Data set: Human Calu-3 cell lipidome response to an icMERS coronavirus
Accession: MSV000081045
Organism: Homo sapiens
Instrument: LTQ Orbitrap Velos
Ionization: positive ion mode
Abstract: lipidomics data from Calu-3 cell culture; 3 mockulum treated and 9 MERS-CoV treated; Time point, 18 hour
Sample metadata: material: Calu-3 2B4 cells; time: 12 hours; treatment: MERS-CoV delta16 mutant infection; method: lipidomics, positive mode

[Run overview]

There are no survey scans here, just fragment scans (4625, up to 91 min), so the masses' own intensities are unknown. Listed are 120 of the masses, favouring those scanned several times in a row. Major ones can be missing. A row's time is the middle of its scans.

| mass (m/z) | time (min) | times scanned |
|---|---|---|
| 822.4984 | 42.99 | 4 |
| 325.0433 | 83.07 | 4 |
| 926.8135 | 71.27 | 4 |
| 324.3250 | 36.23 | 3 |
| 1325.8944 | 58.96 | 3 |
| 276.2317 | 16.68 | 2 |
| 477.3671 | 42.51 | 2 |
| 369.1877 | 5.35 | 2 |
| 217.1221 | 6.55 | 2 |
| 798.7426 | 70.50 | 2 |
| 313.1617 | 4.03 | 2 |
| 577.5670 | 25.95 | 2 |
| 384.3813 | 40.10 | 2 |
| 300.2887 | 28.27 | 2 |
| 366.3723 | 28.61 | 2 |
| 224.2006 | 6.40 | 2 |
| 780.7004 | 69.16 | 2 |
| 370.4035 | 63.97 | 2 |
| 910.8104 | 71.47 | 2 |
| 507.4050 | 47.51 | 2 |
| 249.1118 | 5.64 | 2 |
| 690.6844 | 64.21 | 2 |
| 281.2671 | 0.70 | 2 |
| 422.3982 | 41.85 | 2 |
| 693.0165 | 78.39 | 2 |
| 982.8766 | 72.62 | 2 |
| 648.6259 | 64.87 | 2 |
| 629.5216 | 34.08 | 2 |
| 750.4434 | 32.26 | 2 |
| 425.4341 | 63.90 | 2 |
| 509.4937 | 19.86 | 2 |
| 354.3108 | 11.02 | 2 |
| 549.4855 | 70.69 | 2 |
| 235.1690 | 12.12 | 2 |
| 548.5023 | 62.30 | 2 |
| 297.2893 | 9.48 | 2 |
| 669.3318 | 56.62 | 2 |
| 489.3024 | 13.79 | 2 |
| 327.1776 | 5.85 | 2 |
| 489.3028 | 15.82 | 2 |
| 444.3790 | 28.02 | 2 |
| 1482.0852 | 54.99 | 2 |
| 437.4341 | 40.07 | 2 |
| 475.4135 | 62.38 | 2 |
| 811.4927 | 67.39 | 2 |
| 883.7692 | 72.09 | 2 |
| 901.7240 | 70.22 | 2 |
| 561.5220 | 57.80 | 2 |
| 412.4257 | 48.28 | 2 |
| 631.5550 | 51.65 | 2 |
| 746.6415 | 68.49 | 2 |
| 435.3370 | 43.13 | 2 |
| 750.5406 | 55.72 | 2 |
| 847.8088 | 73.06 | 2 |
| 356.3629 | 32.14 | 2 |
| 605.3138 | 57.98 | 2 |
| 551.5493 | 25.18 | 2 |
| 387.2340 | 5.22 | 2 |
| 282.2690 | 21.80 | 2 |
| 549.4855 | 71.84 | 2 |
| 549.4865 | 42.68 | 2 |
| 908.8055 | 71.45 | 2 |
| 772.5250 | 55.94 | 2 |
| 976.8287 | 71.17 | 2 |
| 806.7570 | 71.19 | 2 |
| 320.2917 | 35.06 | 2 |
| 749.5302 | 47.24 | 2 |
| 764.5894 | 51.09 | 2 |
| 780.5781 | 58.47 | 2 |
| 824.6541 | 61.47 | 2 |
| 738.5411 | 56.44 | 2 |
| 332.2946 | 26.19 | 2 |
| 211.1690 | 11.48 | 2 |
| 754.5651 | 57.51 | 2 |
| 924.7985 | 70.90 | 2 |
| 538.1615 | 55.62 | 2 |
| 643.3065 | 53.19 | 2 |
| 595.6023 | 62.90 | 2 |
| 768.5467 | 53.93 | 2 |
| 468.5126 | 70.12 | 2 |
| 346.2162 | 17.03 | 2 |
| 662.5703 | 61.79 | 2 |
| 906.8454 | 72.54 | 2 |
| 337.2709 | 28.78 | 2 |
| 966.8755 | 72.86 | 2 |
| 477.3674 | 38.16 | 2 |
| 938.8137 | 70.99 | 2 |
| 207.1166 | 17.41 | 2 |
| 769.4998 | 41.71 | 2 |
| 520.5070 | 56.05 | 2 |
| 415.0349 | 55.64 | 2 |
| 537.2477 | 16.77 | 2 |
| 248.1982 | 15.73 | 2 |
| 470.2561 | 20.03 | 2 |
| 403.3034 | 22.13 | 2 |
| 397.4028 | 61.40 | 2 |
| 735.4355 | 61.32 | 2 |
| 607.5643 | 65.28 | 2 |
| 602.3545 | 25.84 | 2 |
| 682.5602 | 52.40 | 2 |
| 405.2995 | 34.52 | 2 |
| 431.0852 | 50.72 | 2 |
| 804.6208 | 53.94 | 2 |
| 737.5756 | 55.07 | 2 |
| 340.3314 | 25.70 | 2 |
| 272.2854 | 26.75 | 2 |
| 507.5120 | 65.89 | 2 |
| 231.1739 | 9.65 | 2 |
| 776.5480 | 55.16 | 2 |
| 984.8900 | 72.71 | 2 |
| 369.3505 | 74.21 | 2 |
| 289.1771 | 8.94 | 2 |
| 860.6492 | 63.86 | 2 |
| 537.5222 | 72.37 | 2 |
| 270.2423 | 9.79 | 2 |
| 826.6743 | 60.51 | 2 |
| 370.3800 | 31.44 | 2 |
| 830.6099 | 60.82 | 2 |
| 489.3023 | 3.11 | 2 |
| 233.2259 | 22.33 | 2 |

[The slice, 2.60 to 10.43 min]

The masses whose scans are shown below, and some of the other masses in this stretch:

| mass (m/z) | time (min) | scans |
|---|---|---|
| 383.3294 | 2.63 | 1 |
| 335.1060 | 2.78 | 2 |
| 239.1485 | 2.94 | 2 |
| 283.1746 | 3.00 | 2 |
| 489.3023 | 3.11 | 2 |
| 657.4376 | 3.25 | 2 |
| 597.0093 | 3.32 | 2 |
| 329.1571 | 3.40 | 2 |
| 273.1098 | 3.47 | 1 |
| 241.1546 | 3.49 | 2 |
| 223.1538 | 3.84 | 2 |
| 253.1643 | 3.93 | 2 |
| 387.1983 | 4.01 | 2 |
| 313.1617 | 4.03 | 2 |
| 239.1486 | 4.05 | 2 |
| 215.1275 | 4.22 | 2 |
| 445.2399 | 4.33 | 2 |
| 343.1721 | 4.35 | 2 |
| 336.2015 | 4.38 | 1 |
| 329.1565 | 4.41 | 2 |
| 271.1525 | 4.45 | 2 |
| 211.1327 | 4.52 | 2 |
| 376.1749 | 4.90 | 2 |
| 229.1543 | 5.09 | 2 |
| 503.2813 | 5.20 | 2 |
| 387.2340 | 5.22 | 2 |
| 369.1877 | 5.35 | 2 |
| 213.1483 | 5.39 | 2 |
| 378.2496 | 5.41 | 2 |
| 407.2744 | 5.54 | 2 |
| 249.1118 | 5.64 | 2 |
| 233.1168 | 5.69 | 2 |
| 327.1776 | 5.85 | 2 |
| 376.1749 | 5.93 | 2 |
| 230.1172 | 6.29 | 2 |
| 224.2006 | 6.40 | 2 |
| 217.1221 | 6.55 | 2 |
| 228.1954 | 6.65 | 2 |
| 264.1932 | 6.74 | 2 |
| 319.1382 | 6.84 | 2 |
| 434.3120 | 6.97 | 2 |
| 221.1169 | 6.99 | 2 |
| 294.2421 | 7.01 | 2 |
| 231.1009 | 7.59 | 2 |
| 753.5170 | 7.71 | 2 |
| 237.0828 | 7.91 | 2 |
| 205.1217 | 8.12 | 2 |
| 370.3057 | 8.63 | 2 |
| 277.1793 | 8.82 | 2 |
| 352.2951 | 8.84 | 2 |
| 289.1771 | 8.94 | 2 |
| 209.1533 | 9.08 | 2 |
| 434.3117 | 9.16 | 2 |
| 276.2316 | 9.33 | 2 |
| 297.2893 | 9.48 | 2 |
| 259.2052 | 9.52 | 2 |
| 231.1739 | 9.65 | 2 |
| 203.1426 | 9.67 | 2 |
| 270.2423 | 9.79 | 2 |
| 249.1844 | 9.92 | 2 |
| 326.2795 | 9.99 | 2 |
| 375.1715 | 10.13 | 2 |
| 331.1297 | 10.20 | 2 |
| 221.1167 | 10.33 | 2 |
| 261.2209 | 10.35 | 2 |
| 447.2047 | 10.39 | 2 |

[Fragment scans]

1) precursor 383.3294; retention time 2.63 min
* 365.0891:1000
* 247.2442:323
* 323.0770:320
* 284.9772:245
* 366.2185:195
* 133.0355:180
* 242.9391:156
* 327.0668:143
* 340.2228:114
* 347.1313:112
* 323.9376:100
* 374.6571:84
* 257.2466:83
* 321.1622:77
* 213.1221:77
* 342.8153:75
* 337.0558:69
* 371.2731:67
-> Tentative composition C27H43O+. This spectrum alone may not be enough to confirm it. Much of the strong signal is not assigned to this ion.

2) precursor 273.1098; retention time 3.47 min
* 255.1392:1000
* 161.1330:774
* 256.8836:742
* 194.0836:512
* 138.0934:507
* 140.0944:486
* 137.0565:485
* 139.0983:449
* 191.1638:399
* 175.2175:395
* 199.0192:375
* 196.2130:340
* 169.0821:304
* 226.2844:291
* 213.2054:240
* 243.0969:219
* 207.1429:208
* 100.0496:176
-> Tentative composition C14H18NaO4+. This ion alone may not settle the call. Much of the strong signal is not assigned to this ion.

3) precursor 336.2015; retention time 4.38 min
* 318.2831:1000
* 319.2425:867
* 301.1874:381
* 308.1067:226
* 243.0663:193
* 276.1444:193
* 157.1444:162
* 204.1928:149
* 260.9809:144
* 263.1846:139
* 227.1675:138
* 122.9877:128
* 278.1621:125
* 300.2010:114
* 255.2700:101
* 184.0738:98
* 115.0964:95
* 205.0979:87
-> Fragments with one fitting formula: 157.1444 C7H17N4+. Formula: undetermined. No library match.

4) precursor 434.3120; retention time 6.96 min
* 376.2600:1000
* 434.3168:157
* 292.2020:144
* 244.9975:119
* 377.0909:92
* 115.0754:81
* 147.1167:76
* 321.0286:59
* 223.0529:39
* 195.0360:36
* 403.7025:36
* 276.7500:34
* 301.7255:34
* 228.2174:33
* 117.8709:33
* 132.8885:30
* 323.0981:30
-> Tentative composition C23H40N5O3+. This scan alone may not settle the call. Estimated probability 0.72.
Peak formulas, by exact mass: 115.0754: C6H11O2+; 147.1167: C11H15+; 292.2020: C16H26N3O2+; 376.2600: C21H34N3O3+ (loss of C2H6N2); 434.3168: C23H40N5O3+ (precursor)

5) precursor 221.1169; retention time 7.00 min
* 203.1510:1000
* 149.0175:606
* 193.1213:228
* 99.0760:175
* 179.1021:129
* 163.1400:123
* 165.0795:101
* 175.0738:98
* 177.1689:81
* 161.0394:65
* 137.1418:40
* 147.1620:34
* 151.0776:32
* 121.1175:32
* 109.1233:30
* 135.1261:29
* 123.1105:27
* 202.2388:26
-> Composition C13H17O3+; not identified further. This scan alone may not settle the call. Much of the strong signal is not assigned to this ion.

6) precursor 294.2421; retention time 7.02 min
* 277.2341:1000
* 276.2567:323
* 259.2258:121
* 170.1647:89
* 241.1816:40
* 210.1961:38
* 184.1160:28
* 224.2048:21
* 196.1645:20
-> Composition C18H32NO2+; not identified further. This scan alone may not settle the call. Much of the strong signal is not assigned to this ion.

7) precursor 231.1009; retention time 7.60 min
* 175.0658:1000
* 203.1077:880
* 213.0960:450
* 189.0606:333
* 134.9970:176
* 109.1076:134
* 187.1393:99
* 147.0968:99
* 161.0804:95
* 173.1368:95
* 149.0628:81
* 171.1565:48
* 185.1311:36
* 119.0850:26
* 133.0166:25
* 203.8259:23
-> Tentative composition C14H15O3+. Much of the strong signal is not assigned to this ion.

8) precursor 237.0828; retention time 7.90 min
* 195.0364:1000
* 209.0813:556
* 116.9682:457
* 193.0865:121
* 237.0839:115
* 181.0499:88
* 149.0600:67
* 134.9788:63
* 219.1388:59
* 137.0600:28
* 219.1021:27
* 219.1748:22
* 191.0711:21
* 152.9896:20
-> Likely inorganic or metal-containing ion. Estimated probability 0.72.

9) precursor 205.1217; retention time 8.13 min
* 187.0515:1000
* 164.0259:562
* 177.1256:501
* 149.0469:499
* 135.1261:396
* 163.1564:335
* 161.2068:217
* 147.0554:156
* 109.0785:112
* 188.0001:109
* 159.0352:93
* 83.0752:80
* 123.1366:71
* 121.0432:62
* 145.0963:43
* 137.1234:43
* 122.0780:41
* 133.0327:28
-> Composition C13H17O2+; not identified further. This scan alone may not settle the call. Much of the strong signal is not assigned to this ion.

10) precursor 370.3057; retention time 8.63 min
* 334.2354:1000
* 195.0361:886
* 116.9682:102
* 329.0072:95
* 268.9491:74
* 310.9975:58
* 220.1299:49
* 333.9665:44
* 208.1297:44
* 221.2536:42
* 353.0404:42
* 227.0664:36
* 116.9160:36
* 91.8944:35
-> Tentative composition C20H40N3O3+. This scan alone may not settle the call. Much of the strong signal is not assigned to this ion.

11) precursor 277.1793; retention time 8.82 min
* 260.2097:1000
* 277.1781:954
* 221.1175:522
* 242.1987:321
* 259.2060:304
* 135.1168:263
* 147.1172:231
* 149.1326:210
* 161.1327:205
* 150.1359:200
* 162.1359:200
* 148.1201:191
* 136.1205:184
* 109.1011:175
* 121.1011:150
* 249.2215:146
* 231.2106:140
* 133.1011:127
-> Tentative composition C17H25O3+.

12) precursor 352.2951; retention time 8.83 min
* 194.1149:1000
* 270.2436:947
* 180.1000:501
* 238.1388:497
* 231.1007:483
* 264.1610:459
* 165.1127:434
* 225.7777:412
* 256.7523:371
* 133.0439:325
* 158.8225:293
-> Tentative composition C20H38N3O2+. This scan alone may not settle the call.

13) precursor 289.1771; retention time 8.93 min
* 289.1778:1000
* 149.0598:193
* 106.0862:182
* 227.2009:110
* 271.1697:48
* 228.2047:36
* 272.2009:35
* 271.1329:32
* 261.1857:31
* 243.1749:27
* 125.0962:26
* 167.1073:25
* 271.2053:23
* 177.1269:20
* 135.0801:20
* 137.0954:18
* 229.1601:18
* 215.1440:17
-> Fragments with one fitting formula: 167.1073 C10H15O2+, 125.0962 C8H13O+, 106.0862 C4H12NO2+. Formula: undetermined. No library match.

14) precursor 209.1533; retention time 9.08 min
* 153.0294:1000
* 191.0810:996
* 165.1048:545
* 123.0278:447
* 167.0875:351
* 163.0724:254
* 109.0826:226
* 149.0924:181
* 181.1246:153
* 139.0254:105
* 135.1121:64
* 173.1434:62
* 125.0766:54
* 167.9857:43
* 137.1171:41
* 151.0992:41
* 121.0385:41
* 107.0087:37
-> Composition C13H21O2+; not identified further. This scan alone may not settle the call. Much of the strong signal is not assigned to this ion.

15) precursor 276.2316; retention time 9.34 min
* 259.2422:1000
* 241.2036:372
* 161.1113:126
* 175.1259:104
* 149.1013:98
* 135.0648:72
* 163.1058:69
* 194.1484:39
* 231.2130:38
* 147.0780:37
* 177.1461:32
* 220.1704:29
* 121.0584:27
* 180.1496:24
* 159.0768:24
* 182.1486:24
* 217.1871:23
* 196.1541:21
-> Tentative composition C18H30NO+. This scan alone may not settle the call. Much of the strong signal is not assigned to this ion.

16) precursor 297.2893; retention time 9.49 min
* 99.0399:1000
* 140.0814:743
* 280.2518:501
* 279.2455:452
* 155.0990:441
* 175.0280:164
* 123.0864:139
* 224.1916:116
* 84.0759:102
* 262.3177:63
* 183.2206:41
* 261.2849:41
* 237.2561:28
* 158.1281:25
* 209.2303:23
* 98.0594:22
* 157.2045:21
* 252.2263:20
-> Composition C18H37N2O+; not identified further. This scan alone may not settle the call. Much of the strong signal is not assigned to this ion.

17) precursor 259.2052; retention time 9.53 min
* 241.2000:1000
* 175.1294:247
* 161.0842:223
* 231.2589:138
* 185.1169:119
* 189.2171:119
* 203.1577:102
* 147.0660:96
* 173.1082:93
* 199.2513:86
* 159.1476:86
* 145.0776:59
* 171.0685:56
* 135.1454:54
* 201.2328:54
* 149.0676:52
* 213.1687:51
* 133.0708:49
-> Tentative composition C18H27O+. This scan alone may not settle the call. Much of the strong signal is not assigned to this ion.

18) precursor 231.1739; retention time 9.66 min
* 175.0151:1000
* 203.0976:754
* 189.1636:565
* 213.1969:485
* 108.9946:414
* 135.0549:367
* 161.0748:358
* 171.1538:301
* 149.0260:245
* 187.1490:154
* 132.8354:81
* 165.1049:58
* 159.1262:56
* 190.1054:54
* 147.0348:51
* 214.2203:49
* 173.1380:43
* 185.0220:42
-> Composition C16H23O+; not identified further. This scan alone may not settle the call. Much of the strong signal is not assigned to this ion.

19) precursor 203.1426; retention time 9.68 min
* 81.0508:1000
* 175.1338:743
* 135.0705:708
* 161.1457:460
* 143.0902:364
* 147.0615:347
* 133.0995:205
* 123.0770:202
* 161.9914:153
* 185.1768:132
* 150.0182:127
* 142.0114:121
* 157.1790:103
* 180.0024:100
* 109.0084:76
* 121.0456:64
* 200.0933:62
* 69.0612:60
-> Composition C14H19O+; not identified further. This scan alone may not settle the call. Much of the strong signal is not assigned to this ion.

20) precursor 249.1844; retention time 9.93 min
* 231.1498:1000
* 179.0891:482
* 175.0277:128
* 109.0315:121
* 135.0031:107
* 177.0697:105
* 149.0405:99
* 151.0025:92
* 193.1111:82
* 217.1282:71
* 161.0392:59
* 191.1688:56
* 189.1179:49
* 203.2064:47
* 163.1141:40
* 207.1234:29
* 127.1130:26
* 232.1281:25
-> Composition C16H25O2+; not identified further. This scan alone may not settle the call. Much of the strong signal is not assigned to this ion.

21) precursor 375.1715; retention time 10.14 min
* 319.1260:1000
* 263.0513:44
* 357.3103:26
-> Formula candidates: C21H28O4P+ 0.26. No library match.

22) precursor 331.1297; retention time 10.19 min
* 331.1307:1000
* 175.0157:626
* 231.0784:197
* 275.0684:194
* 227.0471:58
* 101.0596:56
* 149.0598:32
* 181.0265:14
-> Tentative composition C15H24O6P+. Estimated probability 0.50.
Peak formulas, by exact mass: 101.0596: C5H9O2+; 149.0598: C9H9O2+; 175.0157: C6H8O4P+; 227.0471: C10H12O4P+; 231.0784: C10H16O4P+; 275.0684: C11H16O6P+ (loss of C4H8); 331.1307: C15H24O6P+ (precursor)
Chance of each structure for C15H23O6P [M+H]+: 0.15 CCCCOP(=O)(OCC1(CO)COC1)Oc1ccccc1 (in silico); 0.85 none of these

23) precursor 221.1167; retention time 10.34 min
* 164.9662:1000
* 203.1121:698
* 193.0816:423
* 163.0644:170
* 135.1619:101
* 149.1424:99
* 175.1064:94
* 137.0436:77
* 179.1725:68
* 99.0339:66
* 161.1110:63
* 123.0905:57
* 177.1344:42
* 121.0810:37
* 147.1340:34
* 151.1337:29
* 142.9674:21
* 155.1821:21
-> Composition C13H17O3+; not identified further. This scan alone may not settle the call. Much of the strong signal is not assigned to this ion.

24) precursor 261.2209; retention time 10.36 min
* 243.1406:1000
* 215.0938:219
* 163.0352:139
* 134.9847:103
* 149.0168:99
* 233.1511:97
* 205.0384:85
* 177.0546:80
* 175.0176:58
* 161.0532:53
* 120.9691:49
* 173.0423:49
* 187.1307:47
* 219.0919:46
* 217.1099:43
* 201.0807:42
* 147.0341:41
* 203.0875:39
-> Composition C18H29O+; not identified further. This scan alone may not settle the call. Much of the strong signal is not assigned to this ion.

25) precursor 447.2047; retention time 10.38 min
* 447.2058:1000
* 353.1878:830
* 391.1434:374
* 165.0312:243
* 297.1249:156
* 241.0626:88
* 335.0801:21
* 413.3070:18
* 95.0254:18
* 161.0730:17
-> Losses from the precursor: C4H8 to 391.1434. Formula candidates: C21H37O6P2+ 0.32. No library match.

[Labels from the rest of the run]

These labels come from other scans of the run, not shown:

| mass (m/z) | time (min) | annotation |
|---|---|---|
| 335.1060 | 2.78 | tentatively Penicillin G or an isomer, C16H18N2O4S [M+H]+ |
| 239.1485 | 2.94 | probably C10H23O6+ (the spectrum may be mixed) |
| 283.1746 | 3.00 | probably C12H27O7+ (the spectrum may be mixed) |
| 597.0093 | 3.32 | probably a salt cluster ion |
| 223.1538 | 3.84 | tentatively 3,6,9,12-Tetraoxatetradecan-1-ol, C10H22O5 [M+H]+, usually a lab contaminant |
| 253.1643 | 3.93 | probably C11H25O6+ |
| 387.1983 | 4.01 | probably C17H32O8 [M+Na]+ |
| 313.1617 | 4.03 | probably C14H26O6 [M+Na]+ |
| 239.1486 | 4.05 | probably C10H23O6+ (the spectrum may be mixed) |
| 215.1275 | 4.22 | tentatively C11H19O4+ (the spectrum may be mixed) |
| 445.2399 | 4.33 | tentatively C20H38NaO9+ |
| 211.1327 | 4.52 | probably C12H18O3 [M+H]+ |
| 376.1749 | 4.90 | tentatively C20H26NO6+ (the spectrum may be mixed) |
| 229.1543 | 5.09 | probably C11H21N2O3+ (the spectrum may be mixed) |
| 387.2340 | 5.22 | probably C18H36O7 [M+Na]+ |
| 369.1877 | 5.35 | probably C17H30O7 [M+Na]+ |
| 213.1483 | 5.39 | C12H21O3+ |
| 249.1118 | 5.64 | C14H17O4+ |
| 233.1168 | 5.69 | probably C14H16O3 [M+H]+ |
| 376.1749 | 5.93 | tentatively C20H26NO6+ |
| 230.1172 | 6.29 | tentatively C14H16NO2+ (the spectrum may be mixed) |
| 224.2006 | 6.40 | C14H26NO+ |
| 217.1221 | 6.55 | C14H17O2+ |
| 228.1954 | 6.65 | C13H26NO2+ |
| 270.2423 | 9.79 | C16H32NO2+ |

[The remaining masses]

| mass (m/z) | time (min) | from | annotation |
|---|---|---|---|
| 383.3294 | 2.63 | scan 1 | tentatively C27H43O+ (the spectrum may be mixed) |
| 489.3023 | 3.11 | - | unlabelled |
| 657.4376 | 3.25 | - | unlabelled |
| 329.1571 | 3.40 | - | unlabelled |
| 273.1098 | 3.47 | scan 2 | tentatively C14H18NaO4+ (the spectrum may be mixed) |
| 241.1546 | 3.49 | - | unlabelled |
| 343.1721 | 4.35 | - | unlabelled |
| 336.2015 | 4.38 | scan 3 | unlabelled |
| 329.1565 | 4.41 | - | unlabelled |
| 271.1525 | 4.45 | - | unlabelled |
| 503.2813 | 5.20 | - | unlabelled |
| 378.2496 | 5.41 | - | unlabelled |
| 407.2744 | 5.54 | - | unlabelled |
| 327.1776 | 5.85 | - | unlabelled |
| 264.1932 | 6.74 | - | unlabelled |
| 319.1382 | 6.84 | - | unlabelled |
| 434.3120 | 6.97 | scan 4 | tentatively C23H40N5O3+ |
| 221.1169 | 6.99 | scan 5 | probably C13H17O3+ (the spectrum may be mixed) |
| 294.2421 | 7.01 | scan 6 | probably C18H32NO2+ (the spectrum may be mixed) |
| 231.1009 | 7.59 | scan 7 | tentatively C14H15O3+ (the spectrum may be mixed) |
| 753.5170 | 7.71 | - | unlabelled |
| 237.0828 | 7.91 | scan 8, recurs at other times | probably an inorganic or metal-containing ion (perhaps background, or a peak's tail) |
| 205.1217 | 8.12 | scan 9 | probably C13H17O2+ (the spectrum may be mixed) |
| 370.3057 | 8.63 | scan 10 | tentatively C20H40N3O3+ (the spectrum may be mixed) |
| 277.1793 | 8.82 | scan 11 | tentatively C17H25O3+ |
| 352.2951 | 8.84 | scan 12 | tentatively C20H38N3O2+ |
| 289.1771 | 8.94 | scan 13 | unlabelled |
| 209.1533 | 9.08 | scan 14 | probably C13H21O2+ (the spectrum may be mixed) |
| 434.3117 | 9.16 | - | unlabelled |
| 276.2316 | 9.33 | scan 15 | tentatively C18H30NO+ (the spectrum may be mixed) |
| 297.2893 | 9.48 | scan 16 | probably C18H37N2O+ (the spectrum may be mixed) |
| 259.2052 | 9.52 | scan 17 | tentatively C18H27O+ (the spectrum may be mixed) |
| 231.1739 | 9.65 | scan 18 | probably C16H23O+ (the spectrum may be mixed) |
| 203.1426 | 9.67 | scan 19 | probably C14H19O+ (the spectrum may be mixed) |
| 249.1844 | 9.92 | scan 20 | probably C16H25O2+ (the spectrum may be mixed) |
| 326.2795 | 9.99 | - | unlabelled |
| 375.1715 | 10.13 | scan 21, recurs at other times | unlabelled (perhaps background, or a peak's tail) |
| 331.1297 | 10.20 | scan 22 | tentatively C15H24O6P+ |
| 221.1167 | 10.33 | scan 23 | probably C13H17O3+ (the spectrum may be mixed) |
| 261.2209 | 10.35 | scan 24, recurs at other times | probably C18H29O+ (the spectrum may be mixed) (perhaps background, or a peak's tail) |
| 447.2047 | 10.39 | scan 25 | unlabelled |